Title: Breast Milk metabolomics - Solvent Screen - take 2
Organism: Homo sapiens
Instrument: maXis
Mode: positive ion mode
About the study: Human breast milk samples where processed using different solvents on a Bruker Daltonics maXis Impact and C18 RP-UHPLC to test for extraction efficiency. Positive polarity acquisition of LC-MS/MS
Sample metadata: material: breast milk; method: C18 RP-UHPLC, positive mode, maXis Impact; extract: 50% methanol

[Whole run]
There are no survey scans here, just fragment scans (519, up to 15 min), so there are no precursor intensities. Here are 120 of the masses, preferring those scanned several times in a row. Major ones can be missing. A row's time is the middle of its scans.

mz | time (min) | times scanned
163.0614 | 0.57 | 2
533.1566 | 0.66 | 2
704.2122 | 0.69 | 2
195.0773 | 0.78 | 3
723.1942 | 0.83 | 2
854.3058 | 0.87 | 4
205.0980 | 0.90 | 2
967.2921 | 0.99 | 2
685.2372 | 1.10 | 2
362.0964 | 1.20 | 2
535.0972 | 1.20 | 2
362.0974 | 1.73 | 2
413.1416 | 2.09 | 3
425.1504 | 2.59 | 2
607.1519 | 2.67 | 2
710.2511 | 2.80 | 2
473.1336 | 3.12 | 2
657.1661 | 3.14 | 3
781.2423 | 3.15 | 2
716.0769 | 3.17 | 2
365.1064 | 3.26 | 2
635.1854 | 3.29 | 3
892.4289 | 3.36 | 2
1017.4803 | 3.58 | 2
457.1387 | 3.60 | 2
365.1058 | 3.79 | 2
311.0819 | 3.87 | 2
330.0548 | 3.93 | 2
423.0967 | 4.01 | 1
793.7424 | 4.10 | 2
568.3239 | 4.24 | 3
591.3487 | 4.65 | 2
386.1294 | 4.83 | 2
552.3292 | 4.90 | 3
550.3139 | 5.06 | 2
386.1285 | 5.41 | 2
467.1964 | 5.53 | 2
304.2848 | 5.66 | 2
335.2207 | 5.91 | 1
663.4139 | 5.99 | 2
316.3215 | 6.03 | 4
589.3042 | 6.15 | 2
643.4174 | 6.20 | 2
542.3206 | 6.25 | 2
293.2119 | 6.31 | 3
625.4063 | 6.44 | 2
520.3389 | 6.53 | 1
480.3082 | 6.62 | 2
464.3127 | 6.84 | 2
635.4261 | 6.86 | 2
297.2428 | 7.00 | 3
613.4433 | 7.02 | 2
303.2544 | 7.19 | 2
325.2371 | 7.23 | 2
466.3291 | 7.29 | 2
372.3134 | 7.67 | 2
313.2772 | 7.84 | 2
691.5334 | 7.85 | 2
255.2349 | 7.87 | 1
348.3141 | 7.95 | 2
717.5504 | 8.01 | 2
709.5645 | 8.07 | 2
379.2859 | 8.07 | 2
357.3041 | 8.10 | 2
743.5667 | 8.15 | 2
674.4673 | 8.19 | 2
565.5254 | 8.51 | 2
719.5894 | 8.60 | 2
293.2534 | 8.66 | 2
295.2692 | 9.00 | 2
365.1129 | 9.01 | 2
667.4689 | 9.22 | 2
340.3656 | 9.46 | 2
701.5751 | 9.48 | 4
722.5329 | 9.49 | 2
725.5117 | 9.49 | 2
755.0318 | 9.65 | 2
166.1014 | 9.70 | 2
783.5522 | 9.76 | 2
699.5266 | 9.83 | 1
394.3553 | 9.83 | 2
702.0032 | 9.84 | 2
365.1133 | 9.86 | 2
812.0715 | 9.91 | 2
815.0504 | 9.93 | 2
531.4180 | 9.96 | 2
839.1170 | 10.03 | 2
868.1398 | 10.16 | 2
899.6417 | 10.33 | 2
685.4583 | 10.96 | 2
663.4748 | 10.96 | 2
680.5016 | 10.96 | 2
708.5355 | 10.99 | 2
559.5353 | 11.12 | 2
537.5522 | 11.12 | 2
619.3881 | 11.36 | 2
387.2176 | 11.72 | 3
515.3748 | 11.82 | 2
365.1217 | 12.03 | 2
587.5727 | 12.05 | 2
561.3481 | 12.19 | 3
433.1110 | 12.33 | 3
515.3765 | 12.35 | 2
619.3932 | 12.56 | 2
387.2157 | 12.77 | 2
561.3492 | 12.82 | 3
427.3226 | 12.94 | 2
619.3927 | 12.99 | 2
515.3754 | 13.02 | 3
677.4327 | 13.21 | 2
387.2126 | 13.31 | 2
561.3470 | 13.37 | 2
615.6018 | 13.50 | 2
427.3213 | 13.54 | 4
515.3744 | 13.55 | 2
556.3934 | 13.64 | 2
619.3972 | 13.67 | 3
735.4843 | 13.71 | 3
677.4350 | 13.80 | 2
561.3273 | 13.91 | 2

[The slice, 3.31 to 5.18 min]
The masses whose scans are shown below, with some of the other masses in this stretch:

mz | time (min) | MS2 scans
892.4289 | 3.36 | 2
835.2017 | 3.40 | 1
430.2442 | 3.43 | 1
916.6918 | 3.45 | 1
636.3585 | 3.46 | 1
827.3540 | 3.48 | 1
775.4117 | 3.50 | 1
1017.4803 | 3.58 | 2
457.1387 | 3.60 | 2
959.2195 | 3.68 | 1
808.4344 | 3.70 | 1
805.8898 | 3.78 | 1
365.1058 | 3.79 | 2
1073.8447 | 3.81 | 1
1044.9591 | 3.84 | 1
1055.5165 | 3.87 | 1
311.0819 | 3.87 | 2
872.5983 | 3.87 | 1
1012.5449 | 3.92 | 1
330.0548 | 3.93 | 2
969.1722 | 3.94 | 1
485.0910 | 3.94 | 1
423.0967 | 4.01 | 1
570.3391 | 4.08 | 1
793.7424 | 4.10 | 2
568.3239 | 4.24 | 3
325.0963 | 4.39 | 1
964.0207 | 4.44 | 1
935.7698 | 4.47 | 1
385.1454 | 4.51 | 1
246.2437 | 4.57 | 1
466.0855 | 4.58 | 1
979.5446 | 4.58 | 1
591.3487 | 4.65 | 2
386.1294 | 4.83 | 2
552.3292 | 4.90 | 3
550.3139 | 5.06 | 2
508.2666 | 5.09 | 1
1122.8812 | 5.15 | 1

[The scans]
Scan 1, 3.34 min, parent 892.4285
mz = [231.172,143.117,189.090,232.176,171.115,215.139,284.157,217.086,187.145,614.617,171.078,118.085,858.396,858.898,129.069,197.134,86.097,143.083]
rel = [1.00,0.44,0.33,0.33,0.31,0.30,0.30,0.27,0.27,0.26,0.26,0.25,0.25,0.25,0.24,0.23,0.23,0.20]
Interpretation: Low-mass fragments fit 118.085 C5H12NO2+, 86.097 C5H12N+. No confident formula. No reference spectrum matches.

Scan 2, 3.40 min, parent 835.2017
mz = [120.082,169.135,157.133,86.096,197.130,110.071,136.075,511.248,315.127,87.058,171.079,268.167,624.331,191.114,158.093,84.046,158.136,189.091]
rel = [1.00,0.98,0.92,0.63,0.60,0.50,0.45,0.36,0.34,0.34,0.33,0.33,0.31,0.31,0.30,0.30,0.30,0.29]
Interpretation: Low-mass fragments fit 169.135 C9H17N2O+, 86.096 C5H12N+. No confident formula. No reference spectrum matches.

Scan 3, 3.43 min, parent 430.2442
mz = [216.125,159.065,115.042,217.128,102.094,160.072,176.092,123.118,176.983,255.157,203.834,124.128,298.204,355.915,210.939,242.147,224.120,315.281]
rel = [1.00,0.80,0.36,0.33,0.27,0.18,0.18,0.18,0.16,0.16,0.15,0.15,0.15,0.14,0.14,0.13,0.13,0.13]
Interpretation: Neutral losses: C5H8O4 to 298.204. Low-mass fragments fit 123.118 C9H15+. No confident formula. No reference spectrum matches.

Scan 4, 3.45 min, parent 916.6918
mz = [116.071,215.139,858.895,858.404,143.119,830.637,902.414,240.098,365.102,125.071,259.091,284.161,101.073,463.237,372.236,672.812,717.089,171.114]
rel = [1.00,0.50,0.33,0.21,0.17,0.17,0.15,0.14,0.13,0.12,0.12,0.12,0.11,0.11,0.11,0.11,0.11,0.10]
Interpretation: Low-mass fragments fit 143.119 C7H15N2O+, 116.071 C5H10NO2+. No confident formula. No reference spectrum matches.

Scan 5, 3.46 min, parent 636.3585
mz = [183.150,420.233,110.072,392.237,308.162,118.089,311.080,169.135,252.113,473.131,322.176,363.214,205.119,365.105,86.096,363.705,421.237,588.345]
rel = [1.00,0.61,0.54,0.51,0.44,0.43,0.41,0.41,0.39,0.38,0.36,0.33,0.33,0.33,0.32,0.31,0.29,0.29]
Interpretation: Low-mass fragments fit 86.096 C5H12N+. No confident formula. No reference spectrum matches.

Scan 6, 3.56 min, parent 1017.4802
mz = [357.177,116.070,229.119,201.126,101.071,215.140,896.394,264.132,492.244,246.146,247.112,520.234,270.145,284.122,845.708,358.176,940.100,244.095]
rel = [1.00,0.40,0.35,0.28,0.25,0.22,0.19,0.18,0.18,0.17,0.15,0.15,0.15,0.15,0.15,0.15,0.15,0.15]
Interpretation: Low-mass fragments fit 116.070 C5H10NO2+, 101.071 C4H9N2O+. No confident formula. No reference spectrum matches.

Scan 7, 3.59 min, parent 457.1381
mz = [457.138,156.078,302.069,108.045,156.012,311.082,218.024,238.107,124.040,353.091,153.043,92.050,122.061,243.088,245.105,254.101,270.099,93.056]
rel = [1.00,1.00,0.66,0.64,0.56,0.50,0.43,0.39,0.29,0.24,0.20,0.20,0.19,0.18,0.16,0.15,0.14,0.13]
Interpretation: C18H25N4O8S+; most likely C18H24N4O8S as [M+H]+. No structure assigned. Confidence 0.96.
Ranked candidates for C18H24N4O8S [M+H]+:
COc1cc(NS(=O)(=O)c2ccc(NC3OC(C)C(O)C(O)C3O)cc2)nc(OC)n1 (in silico) 0.22
other 0.78
Peaks:
92.050 = C6H6N+
93.056 = C3H9O3+
108.045 = C6H6NO+
124.040 = C6H6NO2+
238.107 = C12H16NO4+
311.082 = C12H15N4O4S+
457.138 = precursor

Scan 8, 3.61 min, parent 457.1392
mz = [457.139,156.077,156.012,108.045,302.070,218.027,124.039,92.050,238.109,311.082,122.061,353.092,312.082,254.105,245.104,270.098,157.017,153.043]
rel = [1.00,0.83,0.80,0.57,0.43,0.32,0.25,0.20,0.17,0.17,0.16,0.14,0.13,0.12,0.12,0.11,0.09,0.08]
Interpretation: C18H25N4O8S+; most likely C18H24N4O8S as [M+H]+. No structure assigned. Confidence 0.97. Class: Benzene and substituted derivatives.
Ranked candidates for C18H24N4O8S [M+H]+:
COc1cc(NS(=O)(=O)c2ccc(NC3OC(C)C(O)C(O)C3O)cc2)nc(OC)n1 (in silico) 0.22
other 0.78
Peaks:
92.050 = C6H6N+
108.045 = C6H6NO+
122.061 = C7H8NO+
124.039 = C6H6NO2+
156.012 = C6H6NO2S+
156.077 = C6H10N3O2+
218.027 = C11H8NO2S+
302.070 = C12H16NO6S+
311.082 = C12H15N4O4S+
353.092 = C14H17N4O5S+
457.139 = precursor

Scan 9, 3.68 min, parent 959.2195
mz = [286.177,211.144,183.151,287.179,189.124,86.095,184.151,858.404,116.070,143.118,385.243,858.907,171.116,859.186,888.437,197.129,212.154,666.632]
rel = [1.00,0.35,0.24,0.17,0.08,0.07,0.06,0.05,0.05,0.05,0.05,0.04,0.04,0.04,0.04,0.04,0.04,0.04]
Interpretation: Low-mass fragments fit 116.070 C5H10NO2+, 86.095 C5H12N+. No confident formula. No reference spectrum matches.

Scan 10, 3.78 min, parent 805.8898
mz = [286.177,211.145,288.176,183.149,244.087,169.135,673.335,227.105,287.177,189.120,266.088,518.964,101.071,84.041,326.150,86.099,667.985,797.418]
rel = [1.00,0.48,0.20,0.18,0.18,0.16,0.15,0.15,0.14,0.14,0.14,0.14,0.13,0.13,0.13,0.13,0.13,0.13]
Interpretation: Low-mass fragments fit 169.135 C9H17N2O+, 101.071 C4H9N2O+. No confident formula. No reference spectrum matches.

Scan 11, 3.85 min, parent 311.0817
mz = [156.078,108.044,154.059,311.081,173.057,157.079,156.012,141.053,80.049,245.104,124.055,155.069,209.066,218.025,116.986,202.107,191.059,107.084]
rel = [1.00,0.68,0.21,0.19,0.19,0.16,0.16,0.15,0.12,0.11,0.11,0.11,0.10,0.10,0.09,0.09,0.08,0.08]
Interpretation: Ion formula C12H15N4O4S+; adduct and structure open. Confidence 1.00.
Peaks:
80.049 = C5H6N+
107.084 = C8H11+
108.044 = C6H6NO+
156.012 = C6H6NO2S+
173.057 = C6H9N2O4+
191.059 = C5H11N4O2S+
209.066 = C8H9N4O3+
245.104 = C12H13N4O2+ loss of H2O2S
311.081 = precursor

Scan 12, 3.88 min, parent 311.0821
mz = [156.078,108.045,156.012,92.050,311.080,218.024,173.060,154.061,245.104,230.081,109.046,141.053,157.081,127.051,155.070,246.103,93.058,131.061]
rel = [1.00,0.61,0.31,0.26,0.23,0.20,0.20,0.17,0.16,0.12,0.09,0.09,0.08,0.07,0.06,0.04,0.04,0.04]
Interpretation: Ion formula C12H15N4O4S+; adduct and structure open. Confidence 1.00. Class: Benzene and substituted derivatives.
Peaks:
92.050 = C6H6N+
108.045 = C6H6NO+
127.051 = C5H7N2O2+
141.053 = C7H9O3+
154.061 = C6H8N3O2+
155.070 = C8H11O3+
156.012 = C6H6NO2S+
156.078 = C6H10N3O2+
218.024 = C6H8N3O4S+ loss of C6H7N
245.104 = C12H13N4O2+ loss of H2O2S
311.080 = precursor

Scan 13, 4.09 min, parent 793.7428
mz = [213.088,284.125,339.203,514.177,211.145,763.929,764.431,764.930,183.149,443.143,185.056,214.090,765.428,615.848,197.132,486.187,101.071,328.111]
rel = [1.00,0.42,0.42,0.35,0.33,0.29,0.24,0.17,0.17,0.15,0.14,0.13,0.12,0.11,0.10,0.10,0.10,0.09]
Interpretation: Low-mass fragments fit 101.071 C4H9N2O+. No confident formula. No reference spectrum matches.

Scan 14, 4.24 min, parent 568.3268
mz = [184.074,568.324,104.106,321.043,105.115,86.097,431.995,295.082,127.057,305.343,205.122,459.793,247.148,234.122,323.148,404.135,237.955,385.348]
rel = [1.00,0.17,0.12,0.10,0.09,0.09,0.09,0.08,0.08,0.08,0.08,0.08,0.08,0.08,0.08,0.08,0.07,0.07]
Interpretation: Low-mass fragments fit 105.115 C3H13N4+, 104.106 C5H14NO+, 86.097 C5H12N+. No confident formula. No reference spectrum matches.

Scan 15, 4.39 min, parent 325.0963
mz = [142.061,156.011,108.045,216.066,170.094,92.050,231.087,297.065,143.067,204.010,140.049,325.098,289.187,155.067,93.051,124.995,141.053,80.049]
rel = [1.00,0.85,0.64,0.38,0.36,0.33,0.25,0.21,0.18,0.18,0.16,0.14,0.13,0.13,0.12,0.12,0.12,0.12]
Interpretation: C13H17N4O4S+; most likely C13H16N4O4S as [M+H]+. No structure assigned. Confidence 0.97. Class: Benzene and substituted derivatives.
Ranked candidates for C13H16N4O4S [M+H]+:
CCOc1ncnc(NS(=O)(=O)c2ccc(N)cc2)c1OC 0.30
CCOc1nc(NS(=O)(=O)c2ccc(N)cc2)ncc1OC 0.04
other 0.66
Peaks:
80.049 = C5H6N+
92.050 = C6H6N+
108.045 = C6H6NO+
142.061 = C5H8N3O2+
156.011 = C6H6NO2S+
204.010 = C10H6NO2S+
231.087 = C11H11N4O2+ loss of C2H6O2S
297.065 = C11H13N4O4S+ loss of C2H4
325.098 = precursor

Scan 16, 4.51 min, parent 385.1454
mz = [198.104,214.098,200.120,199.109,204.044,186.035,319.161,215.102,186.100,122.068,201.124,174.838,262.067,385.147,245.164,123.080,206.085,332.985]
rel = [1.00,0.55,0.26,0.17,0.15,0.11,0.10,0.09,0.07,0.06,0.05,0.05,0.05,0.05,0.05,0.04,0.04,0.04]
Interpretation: C18H21N6O2S+; most likely C18H20N6O2S as [M+H]+. No structure assigned. Confidence 0.90. Class: Benzene and substituted derivatives.
Ranked candidates for C18H20N6O2S [M+H]+:
Cc1cc(C)nc(Nc2ccc(S(=O)(=O)Nc3nc(C)cc(C)n3)cc2)n1 (in silico) 0.23
other 0.77
Peaks:
123.080 = C8H11O+
214.098 = C12H12N3O+
385.147 = precursor

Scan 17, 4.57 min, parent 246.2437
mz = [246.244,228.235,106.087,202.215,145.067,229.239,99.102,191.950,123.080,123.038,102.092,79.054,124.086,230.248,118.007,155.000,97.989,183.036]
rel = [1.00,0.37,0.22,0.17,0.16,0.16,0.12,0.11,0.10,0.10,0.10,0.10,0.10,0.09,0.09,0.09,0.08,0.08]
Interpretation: Tentative composition C14H32NO2+.

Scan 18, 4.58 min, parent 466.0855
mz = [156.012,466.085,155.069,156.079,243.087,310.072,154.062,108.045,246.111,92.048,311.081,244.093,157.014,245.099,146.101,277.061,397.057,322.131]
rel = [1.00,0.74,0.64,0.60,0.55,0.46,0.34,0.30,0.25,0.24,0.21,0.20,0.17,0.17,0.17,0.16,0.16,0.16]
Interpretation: Tentative composition C18H20N5O6S2+. Confidence 0.56.
Ranked candidates for C18H19N5O6S2 [M+H]+:
COc1cc(NS(=O)(=O)c2ccc(NS(=O)(=O)c3ccc(N)cc3)cc2)nc(OC)n1 0.22
COc1ncnc(NS(=O)(=O)c2ccc(NS(=O)(=O)c3ccc(N)cc3)cc2)c1OC 0.08
other 0.70
Peaks:
92.048 = C6H6N+
108.045 = C6H6NO+
154.062 = C6H8N3O2+
155.069 = C8H11O3+
156.012 = C6H6NO2S+
156.079 = C11H10N+
397.057 = C18H13N4O5S+
466.085 = precursor

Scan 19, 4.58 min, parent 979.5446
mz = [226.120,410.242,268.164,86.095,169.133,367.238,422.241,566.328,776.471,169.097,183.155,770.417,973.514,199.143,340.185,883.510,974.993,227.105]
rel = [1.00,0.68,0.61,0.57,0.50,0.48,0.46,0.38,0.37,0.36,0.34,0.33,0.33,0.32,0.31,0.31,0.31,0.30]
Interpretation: Neutral losses: C8H13NO5 to 776.471. Low-mass fragments fit 86.095 C5H12N+. No confident formula. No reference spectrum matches.

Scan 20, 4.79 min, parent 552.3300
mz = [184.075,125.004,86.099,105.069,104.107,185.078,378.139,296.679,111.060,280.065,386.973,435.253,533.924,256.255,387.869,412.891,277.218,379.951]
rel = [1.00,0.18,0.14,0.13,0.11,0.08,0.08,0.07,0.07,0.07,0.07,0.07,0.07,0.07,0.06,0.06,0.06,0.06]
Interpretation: Tentative composition C26H51NO9P+. Confidence 0.55.
Peaks:
104.107 = C5H14NO+
105.069 = C8H9+
277.218 = C18H29O2+

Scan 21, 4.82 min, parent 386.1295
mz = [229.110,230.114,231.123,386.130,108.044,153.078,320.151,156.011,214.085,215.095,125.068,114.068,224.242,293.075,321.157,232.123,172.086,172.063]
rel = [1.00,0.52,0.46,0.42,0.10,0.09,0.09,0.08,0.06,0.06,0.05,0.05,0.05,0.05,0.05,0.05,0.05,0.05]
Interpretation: C18H20N5O3S+; most likely C18H19N5O3S as [M+H]+. No structure assigned. Confidence 0.93. Class: Benzene and substituted derivatives.
Ranked candidates for C18H19N5O3S [M+H]+:
Nc1ccc(S(=O)(=O)Nc2nc3ccccc3nc2N2CCOCC2)cc1 0.11
other 0.89
Peaks:
108.044 = C6H6NO+
153.078 = C6H9N4O+
156.011 = C6H6NO2S+
172.086 = C10H10N3+
214.085 = C13H12NO2+
215.095 = C8H15N4OS+
231.123 = C12H15N4O+
293.075 = C17H13N2OS+ loss of CH7N3O2
320.151 = C18H18N5O+ loss of H2O2S
386.130 = precursor

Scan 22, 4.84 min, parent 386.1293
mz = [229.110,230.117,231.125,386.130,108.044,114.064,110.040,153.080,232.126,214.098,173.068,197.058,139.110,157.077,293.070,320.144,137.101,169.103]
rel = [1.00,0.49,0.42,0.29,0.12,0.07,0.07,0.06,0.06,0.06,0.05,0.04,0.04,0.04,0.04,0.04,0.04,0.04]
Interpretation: C18H20N5O3S+; most likely C18H19N5O3S as [M+H]+. No structure assigned. Confidence 0.88.
Ranked candidates for C18H19N5O3S [M+H]+:
COc1ccc(C)c(Nc2nccnc2NS(=O)(=O)c2cccc(N)c2)c1 0.32
Nc1ccc(S(=O)(=O)Nc2nc3ccccc3nc2N2CCOCC2)cc1 0.06
other 0.62
Peaks:
108.044 = C6H6NO+
114.064 = C4H8N3O+
173.068 = C5H9N4O3+
230.117 = C14H16NO2+
231.125 = C12H15N4O+
386.130 = precursor

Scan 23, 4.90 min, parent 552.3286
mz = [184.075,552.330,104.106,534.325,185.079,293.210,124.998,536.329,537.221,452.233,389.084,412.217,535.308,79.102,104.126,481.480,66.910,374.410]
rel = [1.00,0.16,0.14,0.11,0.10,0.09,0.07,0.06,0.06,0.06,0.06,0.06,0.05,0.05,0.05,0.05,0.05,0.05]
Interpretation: Tentative composition C26H51NO9P+. A better scan would help confirm this. Confidence 0.78.
Peaks:
104.106 = C5H14NO+
293.210 = C18H29O3+
535.308 = C26H48O9P+ loss of NH3
552.330 = precursor

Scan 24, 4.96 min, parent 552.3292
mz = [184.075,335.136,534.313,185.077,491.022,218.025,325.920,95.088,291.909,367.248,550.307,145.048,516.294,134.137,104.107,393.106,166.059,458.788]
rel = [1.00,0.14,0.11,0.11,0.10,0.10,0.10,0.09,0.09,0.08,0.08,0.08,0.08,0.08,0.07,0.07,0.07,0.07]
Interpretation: Tentative composition C26H51NO9P+. Confidence 0.60.
Peaks:
104.107 = C5H14NO+
145.048 = C6H9O4+
367.248 = C21H35O5+
534.313 = C26H49NO8P+ loss of H2O

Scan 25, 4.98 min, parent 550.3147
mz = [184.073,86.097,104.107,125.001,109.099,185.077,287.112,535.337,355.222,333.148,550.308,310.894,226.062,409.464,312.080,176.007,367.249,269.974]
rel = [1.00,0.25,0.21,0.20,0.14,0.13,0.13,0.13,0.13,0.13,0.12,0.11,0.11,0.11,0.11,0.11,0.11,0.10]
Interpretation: C26H49NO9P+; most likely C26H48NO9P as [M+H]+. No structure assigned. Confidence 0.77. Class: Glycerophospholipids. A better scan would help confirm this.
Peaks:
86.097 = C5H12N+
104.107 = C5H14NO+
125.001 = C2H6O4P+
184.073 = C5H15NO4P+
226.062 = C10H13NO3P+
333.148 = C15H26O6P+
367.249 = C21H35O5+
550.308 = precursor

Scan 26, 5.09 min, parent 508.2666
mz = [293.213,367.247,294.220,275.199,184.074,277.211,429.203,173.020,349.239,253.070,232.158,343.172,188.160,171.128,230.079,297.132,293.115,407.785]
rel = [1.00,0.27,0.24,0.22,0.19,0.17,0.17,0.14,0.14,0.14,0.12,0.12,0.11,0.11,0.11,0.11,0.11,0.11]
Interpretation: Neutral losses: C2H8NO4P to 367.247. Tentative formulas, best first: C23H43NO9P+ 0.13. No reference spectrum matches.

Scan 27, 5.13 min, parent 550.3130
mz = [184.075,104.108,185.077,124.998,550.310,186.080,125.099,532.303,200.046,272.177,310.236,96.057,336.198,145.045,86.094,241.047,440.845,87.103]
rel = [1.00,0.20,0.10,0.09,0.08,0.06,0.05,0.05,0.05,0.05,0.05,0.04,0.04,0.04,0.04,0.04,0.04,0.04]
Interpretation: C26H49NO9P+; most likely C26H48NO9P as [M+H]+. No structure assigned. Confidence 0.80. Class: Glycerophospholipids. A better scan would help confirm this.
Peaks:
104.108 = C5H14NO+
124.998 = C2H6O4P+
200.046 = C8H11NO3P+
310.236 = C18H32NO3+
532.303 = C26H47NO8P+ loss of H2O
550.310 = precursor

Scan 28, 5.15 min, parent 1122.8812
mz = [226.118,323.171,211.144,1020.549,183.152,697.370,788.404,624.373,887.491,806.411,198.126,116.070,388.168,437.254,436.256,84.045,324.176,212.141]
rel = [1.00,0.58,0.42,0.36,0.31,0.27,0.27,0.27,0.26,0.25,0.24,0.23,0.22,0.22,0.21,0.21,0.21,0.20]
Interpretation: Low-mass fragments fit 116.070 C5H10NO2+, 84.045 C4H6NO+. No confident formula. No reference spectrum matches.

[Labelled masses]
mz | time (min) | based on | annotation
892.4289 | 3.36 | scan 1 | unknown
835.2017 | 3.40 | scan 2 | unknown
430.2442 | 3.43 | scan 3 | unknown
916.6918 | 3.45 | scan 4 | unknown
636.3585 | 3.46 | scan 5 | unknown
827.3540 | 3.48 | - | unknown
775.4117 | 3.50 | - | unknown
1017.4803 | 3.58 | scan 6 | unknown
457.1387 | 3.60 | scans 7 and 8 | probably C18H24N4O8S [M+H]+
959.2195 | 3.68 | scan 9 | unknown
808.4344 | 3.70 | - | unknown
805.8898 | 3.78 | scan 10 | unknown
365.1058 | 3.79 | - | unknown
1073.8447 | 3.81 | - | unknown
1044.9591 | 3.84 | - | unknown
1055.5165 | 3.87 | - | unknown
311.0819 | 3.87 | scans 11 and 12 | C12H15N4O4S+
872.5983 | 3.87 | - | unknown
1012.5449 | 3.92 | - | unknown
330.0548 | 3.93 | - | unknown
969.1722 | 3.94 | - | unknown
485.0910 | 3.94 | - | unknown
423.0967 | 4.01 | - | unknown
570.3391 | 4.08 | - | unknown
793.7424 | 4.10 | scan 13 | unknown
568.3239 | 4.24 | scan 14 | unknown
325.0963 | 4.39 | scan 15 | probably C13H16N4O4S [M+H]+
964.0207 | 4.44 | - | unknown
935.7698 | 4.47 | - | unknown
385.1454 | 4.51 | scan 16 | probably C18H20N6O2S [M+H]+
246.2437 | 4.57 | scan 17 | tentatively C14H32NO2+
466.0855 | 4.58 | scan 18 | tentatively C18H20N5O6S2+
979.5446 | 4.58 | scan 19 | unknown
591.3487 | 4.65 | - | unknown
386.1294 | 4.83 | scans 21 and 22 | probably C18H19N5O3S [M+H]+
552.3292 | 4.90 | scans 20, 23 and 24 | tentatively C26H51NO9P+
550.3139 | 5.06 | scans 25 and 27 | probably C26H48NO9P [M+H]+
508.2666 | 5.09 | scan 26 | unknown
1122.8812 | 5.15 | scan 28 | unknown